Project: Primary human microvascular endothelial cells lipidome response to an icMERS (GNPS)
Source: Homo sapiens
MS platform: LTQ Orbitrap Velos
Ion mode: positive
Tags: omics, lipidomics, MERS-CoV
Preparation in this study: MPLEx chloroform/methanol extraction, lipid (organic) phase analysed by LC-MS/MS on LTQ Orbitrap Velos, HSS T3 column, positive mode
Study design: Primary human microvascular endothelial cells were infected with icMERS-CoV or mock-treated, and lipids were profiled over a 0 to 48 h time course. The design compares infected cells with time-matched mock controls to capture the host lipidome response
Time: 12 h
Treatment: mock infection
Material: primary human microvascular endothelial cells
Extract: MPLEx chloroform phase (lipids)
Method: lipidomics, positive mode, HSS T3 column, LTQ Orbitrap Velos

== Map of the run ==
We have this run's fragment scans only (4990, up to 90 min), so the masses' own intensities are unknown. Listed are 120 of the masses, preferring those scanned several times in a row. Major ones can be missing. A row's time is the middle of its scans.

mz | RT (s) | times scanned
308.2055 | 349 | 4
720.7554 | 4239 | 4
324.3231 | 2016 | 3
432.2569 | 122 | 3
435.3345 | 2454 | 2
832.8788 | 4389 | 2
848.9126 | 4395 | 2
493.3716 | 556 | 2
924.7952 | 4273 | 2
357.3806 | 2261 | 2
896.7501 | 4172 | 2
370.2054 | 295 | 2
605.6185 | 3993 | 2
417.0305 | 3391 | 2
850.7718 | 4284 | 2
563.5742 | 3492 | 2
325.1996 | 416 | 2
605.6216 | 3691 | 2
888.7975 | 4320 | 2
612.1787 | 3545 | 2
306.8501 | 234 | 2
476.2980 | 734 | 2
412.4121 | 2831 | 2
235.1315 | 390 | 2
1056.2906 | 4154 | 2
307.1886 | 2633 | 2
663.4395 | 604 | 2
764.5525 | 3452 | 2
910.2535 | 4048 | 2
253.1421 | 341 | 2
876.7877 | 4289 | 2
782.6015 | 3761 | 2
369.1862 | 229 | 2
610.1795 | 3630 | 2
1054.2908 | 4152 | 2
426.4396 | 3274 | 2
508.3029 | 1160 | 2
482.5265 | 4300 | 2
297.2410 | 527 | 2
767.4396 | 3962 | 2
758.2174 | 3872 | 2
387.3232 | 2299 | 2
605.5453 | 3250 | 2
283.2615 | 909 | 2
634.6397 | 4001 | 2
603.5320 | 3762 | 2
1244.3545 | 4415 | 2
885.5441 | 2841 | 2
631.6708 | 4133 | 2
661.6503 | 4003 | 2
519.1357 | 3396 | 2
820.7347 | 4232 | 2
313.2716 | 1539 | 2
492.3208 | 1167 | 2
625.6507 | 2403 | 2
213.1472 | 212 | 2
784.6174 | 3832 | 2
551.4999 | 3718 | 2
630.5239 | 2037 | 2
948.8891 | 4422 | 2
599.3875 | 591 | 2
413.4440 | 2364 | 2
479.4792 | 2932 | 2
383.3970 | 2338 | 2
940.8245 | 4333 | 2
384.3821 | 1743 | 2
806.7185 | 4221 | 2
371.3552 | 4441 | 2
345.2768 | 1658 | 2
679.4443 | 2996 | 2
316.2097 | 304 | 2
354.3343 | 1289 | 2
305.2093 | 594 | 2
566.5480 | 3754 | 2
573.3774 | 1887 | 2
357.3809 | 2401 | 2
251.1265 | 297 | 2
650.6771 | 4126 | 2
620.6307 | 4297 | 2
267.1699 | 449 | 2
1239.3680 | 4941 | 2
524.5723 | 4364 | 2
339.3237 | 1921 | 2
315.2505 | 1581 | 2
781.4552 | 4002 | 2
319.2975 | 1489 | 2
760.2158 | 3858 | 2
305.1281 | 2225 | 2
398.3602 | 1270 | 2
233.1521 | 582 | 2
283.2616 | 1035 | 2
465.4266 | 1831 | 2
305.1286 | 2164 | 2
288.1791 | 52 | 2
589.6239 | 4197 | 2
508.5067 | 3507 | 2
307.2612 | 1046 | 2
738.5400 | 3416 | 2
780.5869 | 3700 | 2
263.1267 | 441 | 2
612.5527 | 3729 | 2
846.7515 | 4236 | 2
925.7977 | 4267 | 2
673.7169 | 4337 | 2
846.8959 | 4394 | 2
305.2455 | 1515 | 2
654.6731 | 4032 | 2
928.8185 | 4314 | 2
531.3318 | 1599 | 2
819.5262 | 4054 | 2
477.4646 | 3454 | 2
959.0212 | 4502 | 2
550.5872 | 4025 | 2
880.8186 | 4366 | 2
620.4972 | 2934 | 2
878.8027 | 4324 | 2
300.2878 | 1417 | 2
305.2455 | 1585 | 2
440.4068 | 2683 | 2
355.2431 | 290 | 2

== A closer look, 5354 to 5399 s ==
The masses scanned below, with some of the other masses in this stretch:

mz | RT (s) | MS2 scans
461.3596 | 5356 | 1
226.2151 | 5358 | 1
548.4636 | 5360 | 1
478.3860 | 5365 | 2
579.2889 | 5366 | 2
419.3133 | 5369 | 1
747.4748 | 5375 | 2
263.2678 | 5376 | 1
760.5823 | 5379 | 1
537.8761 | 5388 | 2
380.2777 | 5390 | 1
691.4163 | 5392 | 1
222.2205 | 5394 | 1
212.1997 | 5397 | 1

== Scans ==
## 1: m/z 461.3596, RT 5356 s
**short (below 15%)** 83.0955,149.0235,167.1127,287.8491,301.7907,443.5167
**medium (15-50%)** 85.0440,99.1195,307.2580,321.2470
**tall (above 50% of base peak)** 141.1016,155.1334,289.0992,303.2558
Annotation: Tentative composition C29H49O4+. Another ion of the same compound would help confirm this. Some main peaks are unassigned, so the spectrum may be mixed.

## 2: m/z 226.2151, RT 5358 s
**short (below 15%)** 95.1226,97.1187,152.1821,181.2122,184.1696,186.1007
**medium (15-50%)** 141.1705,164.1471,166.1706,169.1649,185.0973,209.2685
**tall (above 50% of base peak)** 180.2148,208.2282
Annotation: Tentative composition C14H28NO+. Another ion of the same compound would help confirm this. Some main peaks are unassigned, so the spectrum may be mixed.

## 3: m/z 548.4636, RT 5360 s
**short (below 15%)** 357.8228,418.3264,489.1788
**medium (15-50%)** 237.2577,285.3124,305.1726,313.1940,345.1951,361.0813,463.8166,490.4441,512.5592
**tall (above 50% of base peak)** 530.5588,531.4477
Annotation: Tentative composition C34H62NO4+. This scan alone may not settle the call. Some main peaks are unassigned, so the spectrum may be mixed.

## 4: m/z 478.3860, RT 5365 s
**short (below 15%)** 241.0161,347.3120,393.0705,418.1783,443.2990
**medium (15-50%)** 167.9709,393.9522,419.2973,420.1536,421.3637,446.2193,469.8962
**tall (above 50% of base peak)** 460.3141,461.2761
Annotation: Tentative composition C29H52NO4+.

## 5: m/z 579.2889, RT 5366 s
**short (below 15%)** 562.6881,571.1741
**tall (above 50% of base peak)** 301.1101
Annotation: Tentative composition C32H44NaO8+. This scan alone may not settle the call. Some main peaks are unassigned, so the spectrum may be mixed.

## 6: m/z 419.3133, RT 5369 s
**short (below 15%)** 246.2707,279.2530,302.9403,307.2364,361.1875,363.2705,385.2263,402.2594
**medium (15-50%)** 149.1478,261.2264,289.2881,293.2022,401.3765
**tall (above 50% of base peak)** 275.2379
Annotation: Tentative composition C26H43O4+.

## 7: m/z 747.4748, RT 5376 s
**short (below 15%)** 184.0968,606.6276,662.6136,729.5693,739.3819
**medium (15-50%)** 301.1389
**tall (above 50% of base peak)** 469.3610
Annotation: Tentative composition C44H68NaO8+. This scan alone may not settle the call.

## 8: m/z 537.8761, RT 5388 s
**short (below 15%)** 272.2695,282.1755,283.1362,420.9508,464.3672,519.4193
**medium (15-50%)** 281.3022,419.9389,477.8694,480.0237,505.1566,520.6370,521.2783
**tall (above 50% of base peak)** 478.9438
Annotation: Reads as inorganic or metal-containing ion. This scan alone may not settle the call.

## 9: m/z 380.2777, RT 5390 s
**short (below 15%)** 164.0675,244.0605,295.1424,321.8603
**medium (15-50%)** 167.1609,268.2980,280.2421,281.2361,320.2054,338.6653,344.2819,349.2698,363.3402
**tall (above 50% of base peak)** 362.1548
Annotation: Composition C22H38NO4+; not identified further. This scan alone may not settle the call.

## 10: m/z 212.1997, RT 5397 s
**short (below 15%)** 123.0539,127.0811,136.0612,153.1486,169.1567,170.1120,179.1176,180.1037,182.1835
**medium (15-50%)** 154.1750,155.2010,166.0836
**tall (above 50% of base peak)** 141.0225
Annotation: Tentative composition C13H26NO+. Some main peaks are unassigned, so the spectrum may be mixed.

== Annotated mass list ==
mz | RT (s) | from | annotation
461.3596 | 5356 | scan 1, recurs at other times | tentatively C29H49O4+ (the spectrum may be mixed) (perhaps background, or a peak's tail)
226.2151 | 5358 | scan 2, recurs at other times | tentatively C14H28NO+ (the spectrum may be mixed) (perhaps background, or a peak's tail)
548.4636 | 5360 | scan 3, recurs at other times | tentatively C34H62NO4+ (the spectrum may be mixed) (perhaps background, or a peak's tail)
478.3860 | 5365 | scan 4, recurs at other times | tentatively C29H52NO4+ (perhaps background, or a peak's tail)
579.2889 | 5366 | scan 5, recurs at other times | tentatively C32H44NaO8+ (the spectrum may be mixed) (perhaps background, or a peak's tail)
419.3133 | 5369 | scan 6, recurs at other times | tentatively C26H43O4+ (perhaps background, or a peak's tail)
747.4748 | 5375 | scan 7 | tentatively C44H68NaO8+
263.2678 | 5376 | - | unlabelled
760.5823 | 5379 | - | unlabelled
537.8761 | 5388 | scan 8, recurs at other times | probably an inorganic or metal-containing ion (perhaps background, or a peak's tail)
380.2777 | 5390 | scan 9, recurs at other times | probably C22H38NO4+ (perhaps background, or a peak's tail)
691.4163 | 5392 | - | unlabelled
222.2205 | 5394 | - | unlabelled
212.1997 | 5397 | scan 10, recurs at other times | tentatively C13H26NO+ (the spectrum may be mixed) (perhaps background, or a peak's tail)